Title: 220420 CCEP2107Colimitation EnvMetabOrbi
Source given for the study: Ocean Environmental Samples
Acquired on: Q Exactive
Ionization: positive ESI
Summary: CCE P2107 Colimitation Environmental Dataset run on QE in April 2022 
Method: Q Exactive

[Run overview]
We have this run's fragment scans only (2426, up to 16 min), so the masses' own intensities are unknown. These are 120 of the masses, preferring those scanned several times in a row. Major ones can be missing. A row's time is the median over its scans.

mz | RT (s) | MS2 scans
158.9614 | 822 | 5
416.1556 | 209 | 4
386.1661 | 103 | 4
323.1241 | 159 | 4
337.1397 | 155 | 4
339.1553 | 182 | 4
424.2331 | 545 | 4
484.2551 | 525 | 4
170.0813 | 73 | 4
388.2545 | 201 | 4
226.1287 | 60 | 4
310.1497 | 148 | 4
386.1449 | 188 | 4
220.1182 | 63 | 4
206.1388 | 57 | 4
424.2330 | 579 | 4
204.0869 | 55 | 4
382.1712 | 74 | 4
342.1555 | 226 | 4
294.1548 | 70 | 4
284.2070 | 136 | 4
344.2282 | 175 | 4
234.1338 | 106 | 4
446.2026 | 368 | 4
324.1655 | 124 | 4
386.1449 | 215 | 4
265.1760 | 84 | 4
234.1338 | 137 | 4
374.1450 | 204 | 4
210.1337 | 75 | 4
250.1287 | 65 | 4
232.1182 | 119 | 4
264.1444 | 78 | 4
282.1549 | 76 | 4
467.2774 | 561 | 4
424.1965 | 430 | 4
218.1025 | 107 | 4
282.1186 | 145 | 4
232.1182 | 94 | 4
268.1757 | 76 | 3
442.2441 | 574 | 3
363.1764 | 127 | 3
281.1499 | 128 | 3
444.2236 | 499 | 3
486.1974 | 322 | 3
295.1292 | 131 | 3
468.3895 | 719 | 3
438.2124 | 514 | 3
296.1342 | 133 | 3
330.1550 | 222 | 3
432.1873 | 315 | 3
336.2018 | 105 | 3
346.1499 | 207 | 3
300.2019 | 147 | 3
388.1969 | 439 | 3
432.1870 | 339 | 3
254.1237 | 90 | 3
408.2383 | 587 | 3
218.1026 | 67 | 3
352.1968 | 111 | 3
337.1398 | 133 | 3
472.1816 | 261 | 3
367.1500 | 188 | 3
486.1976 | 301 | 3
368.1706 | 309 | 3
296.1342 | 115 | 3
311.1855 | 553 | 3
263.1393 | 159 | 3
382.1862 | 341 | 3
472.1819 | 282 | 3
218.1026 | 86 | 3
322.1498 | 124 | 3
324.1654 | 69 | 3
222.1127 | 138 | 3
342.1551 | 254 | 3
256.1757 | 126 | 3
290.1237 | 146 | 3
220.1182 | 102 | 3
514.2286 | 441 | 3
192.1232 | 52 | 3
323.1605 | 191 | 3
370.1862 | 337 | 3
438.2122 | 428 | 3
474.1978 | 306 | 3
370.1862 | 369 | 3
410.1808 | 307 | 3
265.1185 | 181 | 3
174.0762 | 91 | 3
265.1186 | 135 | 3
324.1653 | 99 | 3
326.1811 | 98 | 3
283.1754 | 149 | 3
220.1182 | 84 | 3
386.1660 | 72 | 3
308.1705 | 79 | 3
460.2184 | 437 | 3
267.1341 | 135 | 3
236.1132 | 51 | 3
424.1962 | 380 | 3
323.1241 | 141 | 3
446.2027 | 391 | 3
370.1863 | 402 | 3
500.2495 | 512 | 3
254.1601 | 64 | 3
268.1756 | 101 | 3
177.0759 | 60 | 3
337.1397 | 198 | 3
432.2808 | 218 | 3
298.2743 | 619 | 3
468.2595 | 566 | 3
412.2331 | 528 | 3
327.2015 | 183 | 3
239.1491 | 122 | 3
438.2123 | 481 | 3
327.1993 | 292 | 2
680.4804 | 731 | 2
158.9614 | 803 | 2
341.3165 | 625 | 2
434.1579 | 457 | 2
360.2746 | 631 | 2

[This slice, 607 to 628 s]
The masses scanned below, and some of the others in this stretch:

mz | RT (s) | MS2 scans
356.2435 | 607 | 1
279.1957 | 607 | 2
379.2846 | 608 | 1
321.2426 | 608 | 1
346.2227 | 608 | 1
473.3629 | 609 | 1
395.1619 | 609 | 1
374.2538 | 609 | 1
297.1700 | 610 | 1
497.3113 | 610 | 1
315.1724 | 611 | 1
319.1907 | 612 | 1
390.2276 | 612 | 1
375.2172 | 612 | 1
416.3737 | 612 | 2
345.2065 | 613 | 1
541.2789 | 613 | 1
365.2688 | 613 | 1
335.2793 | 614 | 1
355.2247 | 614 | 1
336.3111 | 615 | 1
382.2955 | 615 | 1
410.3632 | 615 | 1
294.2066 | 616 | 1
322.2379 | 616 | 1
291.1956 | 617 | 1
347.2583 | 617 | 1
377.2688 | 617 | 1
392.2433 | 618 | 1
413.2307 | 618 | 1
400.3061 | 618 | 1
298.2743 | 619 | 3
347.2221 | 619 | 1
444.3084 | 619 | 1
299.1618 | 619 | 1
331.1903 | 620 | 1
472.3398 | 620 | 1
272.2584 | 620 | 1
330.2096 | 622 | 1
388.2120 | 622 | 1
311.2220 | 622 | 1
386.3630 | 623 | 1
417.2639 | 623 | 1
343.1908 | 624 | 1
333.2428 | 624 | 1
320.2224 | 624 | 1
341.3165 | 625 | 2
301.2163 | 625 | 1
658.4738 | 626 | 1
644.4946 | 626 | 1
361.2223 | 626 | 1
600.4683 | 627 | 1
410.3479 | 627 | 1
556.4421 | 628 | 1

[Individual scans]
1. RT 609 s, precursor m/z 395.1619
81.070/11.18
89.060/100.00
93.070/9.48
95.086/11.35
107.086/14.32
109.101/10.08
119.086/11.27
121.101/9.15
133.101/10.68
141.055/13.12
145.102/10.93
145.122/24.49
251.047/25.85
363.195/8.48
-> Ion C20H28O6P+, likely [M+H]+ of C20H27O6P; structure open. A better scan would help confirm this. (p = 0.88).
Annotated peaks:
  m/z 251.047 C12H12O4P+ loss of C8H16O2
  m/z 145.122 C8H17O2+
  m/z 145.102 C11H13+
  m/z 141.055 C7H9O3+
  m/z 133.101 C10H13+
  m/z 121.101 C9H13+
  m/z 119.086 C9H11+
  m/z 109.101 C8H13+
  m/z 107.086 C8H11+
  m/z 95.086 C7H11+
  m/z 93.070 C7H9+
  m/z 89.060 C4H9O2+
  m/z 81.070 C6H9+
Possible structures for C20H27O6P [M+H]+ (probability):
  CCCCOCCOCCOP(=O)(Oc1ccccc1)Oc1ccccc1 (in silico) (0.16)
  none of these (0.84)

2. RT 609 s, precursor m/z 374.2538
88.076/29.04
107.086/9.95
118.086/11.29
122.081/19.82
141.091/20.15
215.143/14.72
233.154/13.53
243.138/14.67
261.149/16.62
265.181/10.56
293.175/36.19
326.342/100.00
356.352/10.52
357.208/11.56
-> Best ion formula, uncertain: C19H36NO6+.

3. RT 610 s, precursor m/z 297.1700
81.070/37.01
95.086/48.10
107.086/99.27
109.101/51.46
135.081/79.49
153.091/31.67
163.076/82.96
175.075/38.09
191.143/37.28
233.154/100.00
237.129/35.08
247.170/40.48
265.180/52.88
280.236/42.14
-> The ion is C16H25O5+. (p = 0.99).
Annotated peaks:
  m/z 233.154 C15H21O2+ loss of CH2O2 + H2O
  m/z 191.143 C13H19O+ loss of C3H6O4
  m/z 163.076 C10H11O2+ loss of C6H14O3
  m/z 153.091 C9H13O2+ loss of C7H12O3
  m/z 135.081 C9H11O+ loss of C7H14O4
  m/z 109.101 C8H13+ loss of C8H12O5
  m/z 107.086 C8H11+ loss of C8H14O5
  m/z 95.086 C7H11+
  m/z 81.070 C6H9+

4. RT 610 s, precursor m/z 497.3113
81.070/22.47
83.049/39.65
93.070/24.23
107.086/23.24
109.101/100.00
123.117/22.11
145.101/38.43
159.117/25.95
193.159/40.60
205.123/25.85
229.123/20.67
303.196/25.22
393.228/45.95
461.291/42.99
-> The ion is C27H45O8+. (p = 0.98).
Annotated peaks:
  m/z 461.291 C27H41O6+ loss of 2 H2O
  m/z 393.228 C22H33O6+ loss of C5H12O2
  m/z 303.196 C19H27O3+ loss of C8H18O5
  m/z 229.123 C15H17O2+
  m/z 205.123 C13H17O2+
  m/z 193.159 C13H21O+
  m/z 159.117 C12H15+
  m/z 145.101 C11H13+
  m/z 123.117 C9H15+
  m/z 109.101 C8H13+
  m/z 107.086 C8H11+
  m/z 93.070 C7H9+
  m/z 83.049 C5H7O+
  m/z 81.070 C6H9+

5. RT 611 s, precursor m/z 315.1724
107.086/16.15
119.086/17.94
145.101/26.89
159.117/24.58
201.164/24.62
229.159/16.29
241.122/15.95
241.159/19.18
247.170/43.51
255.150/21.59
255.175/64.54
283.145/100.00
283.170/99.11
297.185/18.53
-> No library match. No confident formula. Small ions: 159.117 C12H15+, 145.101 C11H13+, 119.086 C9H11+, 107.086 C8H11+.

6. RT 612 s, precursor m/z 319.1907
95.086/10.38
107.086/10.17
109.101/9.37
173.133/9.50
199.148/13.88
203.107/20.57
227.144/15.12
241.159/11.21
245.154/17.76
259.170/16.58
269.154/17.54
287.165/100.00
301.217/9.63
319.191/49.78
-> The ion is C19H27O4+. (p = 1.00).
Annotated peaks:
  m/z 319.191 precursor
  m/z 287.165 C18H23O3+ loss of CH4O
  m/z 269.154 C18H21O2+
  m/z 259.170 C17H23O2+ loss of C2H4O2
  m/z 245.154 C16H21O2+ loss of C3H6O2
  m/z 241.159 C17H21O+ loss of C2H6O3
  m/z 227.144 C16H19O+ loss of C3H8O3
  m/z 203.107 C13H15O2+ loss of C6H12O2
  m/z 199.148 C15H19+ loss of C4H8O4
  m/z 173.133 C13H17+ loss of C6H10O4
  m/z 109.101 C8H13+
  m/z 107.086 C8H11+
  m/z 95.086 C7H11+

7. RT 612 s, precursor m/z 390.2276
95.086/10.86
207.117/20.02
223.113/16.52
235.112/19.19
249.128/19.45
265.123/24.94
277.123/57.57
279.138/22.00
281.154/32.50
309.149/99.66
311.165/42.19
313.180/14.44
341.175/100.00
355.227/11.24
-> Ion C22H32NO5+, likely [M+NH4]+ of C22H28O5; structure open. (p = 0.72).
Annotated peaks:
  m/z 341.175 C21H25O4+
  m/z 313.180 C20H25O3+ loss of C2H7NO2
  m/z 311.165 C20H23O3+
  m/z 309.149 C20H21O3+
  m/z 281.154 C19H21O2+
  m/z 279.138 C19H19O2+
  m/z 277.123 C19H17O2+
  m/z 207.117 C16H15+
  m/z 95.086 C7H11+

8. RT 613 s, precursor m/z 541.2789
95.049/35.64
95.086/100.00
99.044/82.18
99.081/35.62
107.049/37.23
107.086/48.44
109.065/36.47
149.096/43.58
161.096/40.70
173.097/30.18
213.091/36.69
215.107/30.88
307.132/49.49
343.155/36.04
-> The ion is C31H41O8+. (p = 0.99).
Annotated peaks:
  m/z 343.155 C20H23O5+ loss of C11H18O3
  m/z 307.132 C20H19O3+
  m/z 215.107 C14H15O2+
  m/z 213.091 C14H13O2+
  m/z 173.097 C12H13O+
  m/z 161.096 C11H13O+
  m/z 149.096 C10H13O+
  m/z 109.065 C7H9O+
  m/z 107.086 C8H11+
  m/z 107.049 C7H7O+
  m/z 99.081 C6H11O+
  m/z 99.044 C5H7O2+
  m/z 95.086 C7H11+
  m/z 95.049 C6H7O+

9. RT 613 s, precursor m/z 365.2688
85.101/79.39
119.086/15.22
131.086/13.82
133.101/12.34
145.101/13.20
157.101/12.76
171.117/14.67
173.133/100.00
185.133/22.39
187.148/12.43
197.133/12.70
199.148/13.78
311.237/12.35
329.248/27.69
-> The ion is C22H37O4+. (p = 1.00).
Annotated peaks:
  m/z 329.248 C22H33O2+ loss of 2 H2O
  m/z 311.237 C22H31O+ loss of 3 H2O
  m/z 199.148 C15H19+
  m/z 197.133 C15H17+
  m/z 187.148 C14H19+ loss of C8H18O4
  m/z 185.133 C14H17+
  m/z 173.133 C13H17+ loss of C9H20O4
  m/z 171.117 C13H15+
  m/z 157.101 C12H13+
  m/z 145.101 C11H13+
  m/z 133.101 C10H13+
  m/z 131.086 C10H11+
  m/z 119.086 C9H11+
  m/z 85.101 C6H13+

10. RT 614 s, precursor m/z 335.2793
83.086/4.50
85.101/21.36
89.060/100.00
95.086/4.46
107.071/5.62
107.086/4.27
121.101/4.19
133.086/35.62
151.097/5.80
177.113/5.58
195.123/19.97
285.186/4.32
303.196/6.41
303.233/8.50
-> Ion C18H39O5+, likely [M+H]+ of C18H38O5; structure open. (p = 0.95). Likely class: Organooxygen compounds.
Annotated peaks:
  m/z 195.123 C8H19O5+ loss of C10H20
  m/z 151.097 C6H15O4+ loss of C12H24O
  m/z 121.101 C9H13+
  m/z 107.086 C8H11+
  m/z 107.071 C4H11O3+
  m/z 95.086 C7H11+
  m/z 85.101 C6H13+
  m/z 83.086 C6H11+

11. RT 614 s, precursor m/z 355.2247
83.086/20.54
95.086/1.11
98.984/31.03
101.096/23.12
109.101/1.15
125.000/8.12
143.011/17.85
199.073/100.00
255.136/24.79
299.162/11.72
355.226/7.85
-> Ion C16H36O6P+, likely [M+H]+ of C16H35O6P; structure open. (p = 0.99). Likely class: Organic phosphoric acids and derivatives.
Annotated peaks:
  m/z 355.226 precursor
  m/z 299.162 C12H28O6P+ loss of C4H8
  m/z 255.136 C10H24O5P+ loss of C6H12O
  m/z 199.073 C6H16O5P+ loss of C10H20O
  m/z 143.011 C2H8O5P+
  m/z 125.000 C2H6O4P+
  m/z 101.096 C6H13O+
  m/z 98.984 H4O4P+
  m/z 83.086 C6H11+
Possible structures for C16H35O6P [M+H]+ (probability):
  CCCCOCCOP(=O)(OCCCC)OCCOCCCC (in silico) (0.22)
  none of these (0.78)

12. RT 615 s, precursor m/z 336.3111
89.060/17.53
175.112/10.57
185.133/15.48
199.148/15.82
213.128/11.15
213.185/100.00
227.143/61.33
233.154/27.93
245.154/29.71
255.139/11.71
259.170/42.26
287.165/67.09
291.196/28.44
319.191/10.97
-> Best ion formula, uncertain: C18H42NO4+. A better scan would help confirm this. Some main peaks are unassigned, so the spectrum may be mixed.

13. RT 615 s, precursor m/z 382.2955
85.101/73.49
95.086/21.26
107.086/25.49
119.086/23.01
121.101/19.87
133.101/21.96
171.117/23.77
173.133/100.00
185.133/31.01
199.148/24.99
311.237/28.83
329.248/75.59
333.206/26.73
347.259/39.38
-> Ion C22H40NO4+, likely [M+NH4]+ of C22H36O4; structure open. (p = 0.96).
Annotated peaks:
  m/z 347.259 C22H35O3+ loss of H2O + NH3
  m/z 329.248 C22H33O2+ loss of 2 H2O + NH3
  m/z 311.237 C22H31O+
  m/z 199.148 C15H19+
  m/z 185.133 C14H17+
  m/z 173.133 C13H17+
  m/z 171.117 C13H15+
  m/z 133.101 C10H13+
  m/z 121.101 C9H13+
  m/z 119.086 C9H11+
  m/z 107.086 C8H11+
  m/z 95.086 C7H11+
  m/z 85.101 C6H13+

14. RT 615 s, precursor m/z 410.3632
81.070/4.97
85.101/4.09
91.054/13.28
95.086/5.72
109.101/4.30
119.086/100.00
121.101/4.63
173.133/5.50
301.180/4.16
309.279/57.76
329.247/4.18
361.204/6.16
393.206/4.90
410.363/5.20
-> Ion C25H48NO3+, likely [M]+ of C25H48NO3; structure open. (p = 0.74).
Annotated peaks:
  m/z 410.363 precursor
  m/z 309.279 C20H37O2+ loss of C5H11NO
  m/z 173.133 C13H17+
  m/z 121.101 C9H13+
  m/z 119.086 C9H11+
  m/z 109.101 C8H13+
  m/z 95.086 C7H11+
  m/z 91.054 C7H7+
  m/z 85.101 C6H13+
  m/z 81.070 C6H9+

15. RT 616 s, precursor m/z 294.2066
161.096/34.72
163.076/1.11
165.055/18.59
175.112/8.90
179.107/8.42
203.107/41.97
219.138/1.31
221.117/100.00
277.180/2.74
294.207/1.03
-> The ion is C17H28NO3+. (p = 1.00).
Annotated peaks:
  m/z 294.207 precursor
  m/z 221.117 C13H17O3+ loss of C4H11N
  m/z 179.107 C11H15O2+ loss of C6H13NO
  m/z 175.112 C12H15O+ loss of C5H13NO2
  m/z 165.055 C9H9O3+ loss of C8H19N
  m/z 161.096 C11H13O+ loss of C6H15NO2

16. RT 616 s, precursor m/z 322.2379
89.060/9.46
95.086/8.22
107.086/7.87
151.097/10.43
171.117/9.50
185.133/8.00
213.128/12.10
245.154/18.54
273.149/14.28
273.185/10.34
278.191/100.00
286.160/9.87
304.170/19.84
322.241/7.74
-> Ion C19H32NO3+, likely [M+NH4]+ of C19H28O3; structure open. Some main peaks are unassigned, so the spectrum may be mixed.

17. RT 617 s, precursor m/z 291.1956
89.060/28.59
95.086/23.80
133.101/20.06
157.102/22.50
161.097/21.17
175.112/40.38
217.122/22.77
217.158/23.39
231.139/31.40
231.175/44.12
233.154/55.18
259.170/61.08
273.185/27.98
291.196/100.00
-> The ion is C18H27O3+. (p = 0.99).
Annotated peaks:
  m/z 291.196 precursor
  m/z 273.185 C18H25O2+ loss of H2O
  m/z 259.170 C17H23O2+ loss of CH4O
  m/z 233.154 C15H21O2+ loss of C3H6O
  m/z 231.175 C16H23O+ loss of C2H4O2
  m/z 231.139 C15H19O2+ loss of C3H8O
  m/z 217.158 C15H21O+ loss of C3H6O2
  m/z 217.122 C14H17O2+ loss of C4H10O
  m/z 175.112 C12H15O+ loss of C6H12O2
  m/z 161.097 C11H13O+ loss of C7H14O2
  m/z 157.102 C12H13+ loss of C6H14O3
  m/z 133.101 C10H13+ loss of C8H14O3
  m/z 95.086 C7H11+ loss of C11H16O3

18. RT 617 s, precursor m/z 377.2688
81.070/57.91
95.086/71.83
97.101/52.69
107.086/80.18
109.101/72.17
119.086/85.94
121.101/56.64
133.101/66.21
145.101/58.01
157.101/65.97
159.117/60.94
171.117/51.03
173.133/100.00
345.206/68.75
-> Ion C23H37O4+, likely [M+H]+ of C23H36O4; structure open. (p = 0.87).
Annotated peaks:
  m/z 173.133 C13H17+
  m/z 171.117 C13H15+
  m/z 159.117 C12H15+
  m/z 157.101 C12H13+
  m/z 145.101 C11H13+
  m/z 133.101 C10H13+
  m/z 121.101 C9H13+
  m/z 119.086 C9H11+
  m/z 109.101 C8H13+
  m/z 107.086 C8H11+
  m/z 97.101 C7H13+
  m/z 95.086 C7H11+
  m/z 81.070 C6H9+

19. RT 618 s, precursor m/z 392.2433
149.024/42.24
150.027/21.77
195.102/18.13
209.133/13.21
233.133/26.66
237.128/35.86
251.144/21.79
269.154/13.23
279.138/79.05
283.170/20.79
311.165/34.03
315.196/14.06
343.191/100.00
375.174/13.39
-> Ion C22H34NO5+, likely [M+NH4]+ of C22H30O5; structure open. (p = 0.90).
Annotated peaks:
  m/z 343.191 C21H27O4+
  m/z 315.196 C20H27O3+ loss of C2H7NO2
  m/z 311.165 C20H23O3+
  m/z 283.170 C19H23O2+
  m/z 279.138 C19H19O2+
  m/z 209.133 C16H17+
  m/z 195.102 C11H15O3+ loss of C11H19NO2
  m/z 149.024 C8H5O3+

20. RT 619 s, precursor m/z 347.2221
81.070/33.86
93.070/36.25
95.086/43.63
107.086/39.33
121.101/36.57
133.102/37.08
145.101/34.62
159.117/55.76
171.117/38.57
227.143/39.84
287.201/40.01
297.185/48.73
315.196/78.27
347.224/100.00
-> The ion is C21H31O4+. (p = 1.00).
Annotated peaks:
  m/z 347.224 precursor
  m/z 315.196 C20H27O3+ loss of CH4O
  m/z 297.185 C20H25O2+
  m/z 287.201 C19H27O2+ loss of C2H4O2
  m/z 227.143 C16H19O+ loss of C5H12O3
  m/z 171.117 C13H15+ loss of C8H16O4
  m/z 159.117 C12H15+ loss of C9H16O4
  m/z 145.101 C11H13+
  m/z 133.102 C10H13+
  m/z 121.101 C9H13+
  m/z 107.086 C8H11+
  m/z 95.086 C7H11+
  m/z 93.070 C7H9+
  m/z 81.070 C6H9+

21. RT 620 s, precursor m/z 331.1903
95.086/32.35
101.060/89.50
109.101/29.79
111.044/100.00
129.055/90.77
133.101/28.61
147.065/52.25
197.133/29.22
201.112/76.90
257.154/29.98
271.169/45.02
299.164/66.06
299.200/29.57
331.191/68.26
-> The ion is C20H27O4+. (p = 1.00).
Annotated peaks:
  m/z 331.191 precursor
  m/z 299.164 C19H23O3+ loss of CH4O
  m/z 271.169 C18H23O2+ loss of C2H4O2
  m/z 257.154 C17H21O2+ loss of C3H6O2
  m/z 201.112 C10H17O4+ loss of C10H10
  m/z 197.133 C15H17+ loss of C5H10O4
  m/z 147.065 C6H11O4+ loss of C14H16
  m/z 133.101 C10H13+ loss of C10H14O4
  m/z 129.055 C6H9O3+
  m/z 111.044 C6H7O2+
  m/z 109.101 C8H13+
  m/z 101.060 C5H9O2+
  m/z 95.086 C7H11+

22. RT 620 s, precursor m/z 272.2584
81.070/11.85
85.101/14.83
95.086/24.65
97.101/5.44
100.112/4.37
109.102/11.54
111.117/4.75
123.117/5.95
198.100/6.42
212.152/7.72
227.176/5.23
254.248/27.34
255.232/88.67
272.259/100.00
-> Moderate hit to Myristoyl Ethanolamide, CCCCCCCCCCCCCC(=O)NCCO; C16H33NO2 as [M+H]+. The formula is firmer than the structure. Shorthand NAE 14:0. The spectrum does not place double bonds or branches. (Organonitrogen compounds).
Annotated peaks:
  m/z 272.259 precursor
  m/z 255.232 C16H31O2+ loss of NH3
  m/z 254.248 C16H32NO+ loss of H2O
  m/z 123.117 C9H15+
  m/z 111.117 C8H15+ loss of C8H19NO2
  m/z 109.102 C8H13+
  m/z 97.101 C7H13+ loss of C9H21NO2
  m/z 95.086 C7H11+
  m/z 85.101 C6H13+ loss of C10H21NO2
  m/z 81.070 C6H9+

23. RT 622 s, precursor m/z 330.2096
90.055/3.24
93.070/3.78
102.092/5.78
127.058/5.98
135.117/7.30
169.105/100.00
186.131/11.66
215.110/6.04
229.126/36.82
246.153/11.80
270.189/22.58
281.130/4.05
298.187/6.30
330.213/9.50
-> Ion C17H32NO3S+, likely [M+H]+ of C17H31NO3S; structure open. (p = 0.90). Likely class: Carboxylic acids and derivatives.
Annotated peaks:
  m/z 330.213 precursor
  m/z 270.189 C15H28NOS+ loss of C2H4O2
  m/z 246.153 C12H24NO2S+ loss of C5H8O
  m/z 229.126 C12H21O2S+ loss of C5H11NO
  m/z 215.110 C11H19O2S+ loss of C6H13NO
  m/z 186.131 C10H20NS+ loss of C7H12O3
  m/z 169.105 C10H17S+ loss of C7H15NO3
  m/z 135.117 C10H15+ loss of C7H17NO3S
  m/z 127.058 C7H11S+
  m/z 102.092 C5H12NO+

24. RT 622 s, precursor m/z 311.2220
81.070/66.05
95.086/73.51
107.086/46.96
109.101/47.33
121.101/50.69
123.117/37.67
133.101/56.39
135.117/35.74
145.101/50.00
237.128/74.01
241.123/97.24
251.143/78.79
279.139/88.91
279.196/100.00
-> The ion is C18H31O4+. (p = 0.91).
Annotated peaks:
  m/z 279.196 C17H27O3+ loss of CH4O
  m/z 145.101 C11H13+
  m/z 135.117 C10H15+ loss of C8H16O4
  m/z 133.101 C10H13+ loss of C8H18O4
  m/z 123.117 C9H15+ loss of C9H16O4
  m/z 121.101 C9H13+ loss of C9H18O4
  m/z 109.101 C8H13+
  m/z 107.086 C8H11+
  m/z 95.086 C7H11+
  m/z 81.070 C6H9+

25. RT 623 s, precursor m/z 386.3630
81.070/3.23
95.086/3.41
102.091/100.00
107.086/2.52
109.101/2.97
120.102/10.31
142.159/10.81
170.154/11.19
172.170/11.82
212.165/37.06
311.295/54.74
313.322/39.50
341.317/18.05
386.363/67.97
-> The ion is C23H48NO3+. (p = 0.97). Likely class: Fatty Acyls.
Annotated peaks:
  m/z 386.363 precursor
  m/z 311.295 C20H39O2+ loss of C3H9NO
  m/z 212.165 C12H22NO2+
  m/z 172.170 C10H22NO+
  m/z 170.154 C10H20NO+
  m/z 142.159 C9H20N+
  m/z 120.102 C5H14NO2+
  m/z 102.091 C5H12NO+
Possible structures for C23H47NO3 [M+H]+ (probability):
  2-[2-hydroxyethyl(methyl)amino]ethyl octadecanoate, CCCCCCCCCCCCCCCCCC(=O)OCCN(C)CCO (0.11)
  none of these (0.89)

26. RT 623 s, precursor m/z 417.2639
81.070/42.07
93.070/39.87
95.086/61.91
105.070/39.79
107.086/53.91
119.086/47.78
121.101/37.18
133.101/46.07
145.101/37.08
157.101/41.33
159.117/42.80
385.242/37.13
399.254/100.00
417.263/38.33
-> The ion is C25H37O5+. (p = 0.99).
Annotated peaks:
  m/z 417.263 precursor
  m/z 399.254 C25H35O4+ loss of H2O
  m/z 159.117 C12H15+
  m/z 157.101 C12H13+
  m/z 145.101 C11H13+
  m/z 133.101 C10H13+
  m/z 121.101 C9H13+
  m/z 119.086 C9H11+
  m/z 107.086 C8H11+
  m/z 105.070 C8H9+
  m/z 95.086 C7H11+
  m/z 93.070 C7H9+
  m/z 81.070 C6H9+

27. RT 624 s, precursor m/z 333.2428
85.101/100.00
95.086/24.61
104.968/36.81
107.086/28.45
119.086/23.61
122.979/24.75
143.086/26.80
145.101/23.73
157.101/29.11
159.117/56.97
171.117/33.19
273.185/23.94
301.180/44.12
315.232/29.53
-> The ion is C21H33O3+. (p = 1.00).
Annotated peaks:
  m/z 315.232 C21H31O2+ loss of H2O
  m/z 273.185 C18H25O2+ loss of C3H8O
  m/z 171.117 C13H15+ loss of C8H18O3
  m/z 159.117 C12H15+ loss of C9H18O3
  m/z 157.101 C12H13+ loss of C9H20O3
  m/z 145.101 C11H13+ loss of C10H20O3
  m/z 143.086 C11H11+ loss of C10H22O3
  m/z 119.086 C9H11+
  m/z 107.086 C8H11+
  m/z 95.086 C7H11+
  m/z 85.101 C6H13+

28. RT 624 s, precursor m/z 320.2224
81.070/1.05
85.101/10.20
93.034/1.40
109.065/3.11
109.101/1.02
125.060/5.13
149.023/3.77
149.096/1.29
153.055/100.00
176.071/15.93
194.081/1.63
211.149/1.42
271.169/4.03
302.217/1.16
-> The ion is C19H30NO3+. (p = 0.98).
Annotated peaks:
  m/z 271.169 C18H23O2+
  m/z 176.071 C10H10NO2+ loss of C9H20O
  m/z 153.055 C8H9O3+ loss of C11H21N
  m/z 125.060 C7H9O2+ loss of C12H21NO
  m/z 85.101 C6H13+

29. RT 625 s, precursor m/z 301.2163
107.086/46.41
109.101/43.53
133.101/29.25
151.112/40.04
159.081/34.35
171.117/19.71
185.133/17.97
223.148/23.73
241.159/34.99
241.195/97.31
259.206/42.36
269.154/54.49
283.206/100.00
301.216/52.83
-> The ion is C20H29O2+. (p = 1.00).
Annotated peaks:
  m/z 301.216 precursor
  m/z 283.206 C20H27O+ loss of H2O
  m/z 259.206 C18H27O+ loss of C2H2O
  m/z 241.195 C18H25+ loss of C2H4O2
  m/z 241.159 C17H21O+ loss of C3H8O
  m/z 223.148 C17H19+
  m/z 185.133 C14H17+ loss of C6H12O2
  m/z 171.117 C13H15+ loss of C7H14O2
  m/z 159.081 C11H11O+ loss of C9H18O
  m/z 151.112 C10H15O+ loss of C10H14O
  m/z 133.101 C10H13+ loss of C10H16O2
  m/z 109.101 C8H13+ loss of C12H16O2
  m/z 107.086 C8H11+ loss of C12H18O2

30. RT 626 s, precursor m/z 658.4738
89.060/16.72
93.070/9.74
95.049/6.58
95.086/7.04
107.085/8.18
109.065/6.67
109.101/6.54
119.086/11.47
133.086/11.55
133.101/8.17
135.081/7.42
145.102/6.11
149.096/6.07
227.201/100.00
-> [M+NH4]+ of C32H64O12; a weak lead is CCCCCCCCCCCC(=O)OCCOCCOCCOCCOCCOCCOCCOCCOCCOCCO or something close to it. (p = 0.51).
Annotated peaks:
  m/z 227.201 C14H27O2+
  m/z 149.096 C10H13O+
  m/z 145.102 C11H13+
  m/z 135.081 C9H11O+
  m/z 133.101 C10H13+
  m/z 133.086 C6H13O3+
  m/z 119.086 C9H11+
  m/z 109.101 C8H13+
  m/z 109.065 C7H9O+
  m/z 107.085 C8H11+
  m/z 95.086 C7H11+
  m/z 95.049 C6H7O+
  m/z 93.070 C7H9+
  m/z 89.060 C4H9O2+

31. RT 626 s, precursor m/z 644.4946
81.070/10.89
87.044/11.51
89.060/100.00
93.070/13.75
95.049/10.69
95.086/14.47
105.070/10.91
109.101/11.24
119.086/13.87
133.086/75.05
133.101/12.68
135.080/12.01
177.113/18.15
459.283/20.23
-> Ion C32H70NO11+, likely [M+NH4]+ of C32H66O11; structure open. (p = 0.74).
Annotated peaks:
  m/z 177.113 C8H17O4+
  m/z 135.080 C9H11O+
  m/z 133.101 C10H13+
  m/z 133.086 C6H13O3+
  m/z 119.086 C9H11+
  m/z 109.101 C8H13+
  m/z 105.070 C8H9+
  m/z 95.086 C7H11+
  m/z 95.049 C6H7O+
  m/z 93.070 C7H9+
  m/z 89.060 C4H9O2+
  m/z 87.044 C4H7O2+
  m/z 81.070 C6H9+
Possible structures for C32H66O11 [M+NH4]+ (probability):
  CCCCCCCCCCCCOCCOCCOCCOCCOCCOCCOCCOCCOCCOCCO (0.38)
  none of these (0.62)

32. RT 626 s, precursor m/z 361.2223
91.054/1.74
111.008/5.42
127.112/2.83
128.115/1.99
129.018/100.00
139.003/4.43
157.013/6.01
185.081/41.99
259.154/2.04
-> Neutral formula C18H32O7 ([M+H]+); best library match Tributyl citrate, SMILES CCCCOC(=O)CC(O)(CC(=O)OCCCC)C(=O)OCCCC.
Annotated peaks:
  m/z 185.081 C9H13O4+ loss of C9H20O3
  m/z 157.013 C6H5O5+
  m/z 129.018 C5H5O4+
  m/z 111.008 C5H3O3+

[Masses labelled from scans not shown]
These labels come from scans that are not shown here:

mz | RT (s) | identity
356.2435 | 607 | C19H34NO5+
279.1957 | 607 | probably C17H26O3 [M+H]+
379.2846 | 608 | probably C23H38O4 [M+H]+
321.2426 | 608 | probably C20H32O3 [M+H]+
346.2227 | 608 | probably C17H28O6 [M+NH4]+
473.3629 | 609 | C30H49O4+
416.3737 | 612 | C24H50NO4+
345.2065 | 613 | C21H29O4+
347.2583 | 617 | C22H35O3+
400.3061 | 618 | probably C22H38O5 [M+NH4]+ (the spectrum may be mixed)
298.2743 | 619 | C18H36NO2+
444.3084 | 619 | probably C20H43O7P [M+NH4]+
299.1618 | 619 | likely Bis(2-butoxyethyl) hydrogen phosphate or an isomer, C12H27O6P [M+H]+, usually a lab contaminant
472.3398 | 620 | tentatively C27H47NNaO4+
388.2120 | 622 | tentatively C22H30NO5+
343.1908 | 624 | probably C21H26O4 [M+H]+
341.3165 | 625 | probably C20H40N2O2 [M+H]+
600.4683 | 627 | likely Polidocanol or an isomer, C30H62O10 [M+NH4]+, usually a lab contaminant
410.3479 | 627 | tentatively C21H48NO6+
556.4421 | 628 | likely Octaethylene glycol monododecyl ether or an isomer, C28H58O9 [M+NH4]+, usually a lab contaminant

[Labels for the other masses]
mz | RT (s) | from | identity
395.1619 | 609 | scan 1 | probably C20H27O6P [M+H]+
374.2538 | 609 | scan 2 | tentatively C19H36NO6+
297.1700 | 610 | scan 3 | C16H25O5+
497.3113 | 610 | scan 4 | C27H45O8+
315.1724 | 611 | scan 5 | unlabelled
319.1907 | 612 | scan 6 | C19H27O4+
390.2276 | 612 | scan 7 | probably C22H28O5 [M+NH4]+
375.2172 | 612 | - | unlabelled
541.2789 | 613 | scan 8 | C31H41O8+
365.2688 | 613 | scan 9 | C22H37O4+
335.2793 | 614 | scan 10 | probably C18H38O5 [M+H]+
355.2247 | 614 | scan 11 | probably C16H35O6P [M+H]+
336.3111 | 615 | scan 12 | tentatively C18H42NO4+ (the spectrum may be mixed), in a PEG-type series, so probably a contaminant
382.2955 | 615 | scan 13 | probably C22H36O4 [M+NH4]+
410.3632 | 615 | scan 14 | probably C25H48NO3 [M]+
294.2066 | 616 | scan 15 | C17H28NO3+
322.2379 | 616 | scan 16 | probably C19H28O3 [M+NH4]+ (the spectrum may be mixed)
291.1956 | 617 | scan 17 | C18H27O3+
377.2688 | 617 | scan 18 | probably C23H36O4 [M+H]+
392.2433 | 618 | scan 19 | probably C22H30O5 [M+NH4]+
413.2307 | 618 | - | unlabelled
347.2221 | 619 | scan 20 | C21H31O4+
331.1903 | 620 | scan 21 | C20H27O4+
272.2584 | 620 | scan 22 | tentatively Myristoyl Ethanolamide or an isomer, C16H33NO2 [M+H]+
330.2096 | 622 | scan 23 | probably C17H31NO3S [M+H]+
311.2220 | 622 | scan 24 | C18H31O4+
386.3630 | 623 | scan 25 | C23H48NO3+
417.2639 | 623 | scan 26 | C25H37O5+
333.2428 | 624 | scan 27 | C21H33O3+
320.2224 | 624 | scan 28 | C19H30NO3+
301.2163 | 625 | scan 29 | C20H29O2+
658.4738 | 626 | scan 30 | tentatively CCCCCCCCCCCC(=O)OCCOCCOCCOCCOCCOCCOCCOCCOCCOCCO or an isomer, C32H64O12 [M+NH4]+, usually a lab contaminant
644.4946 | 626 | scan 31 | probably C32H66O11 [M+NH4]+, in a PEG-type series, so probably a contaminant
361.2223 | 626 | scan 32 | putatively Tributyl citrate, C18H32O7 [M+H]+, usually a lab contaminant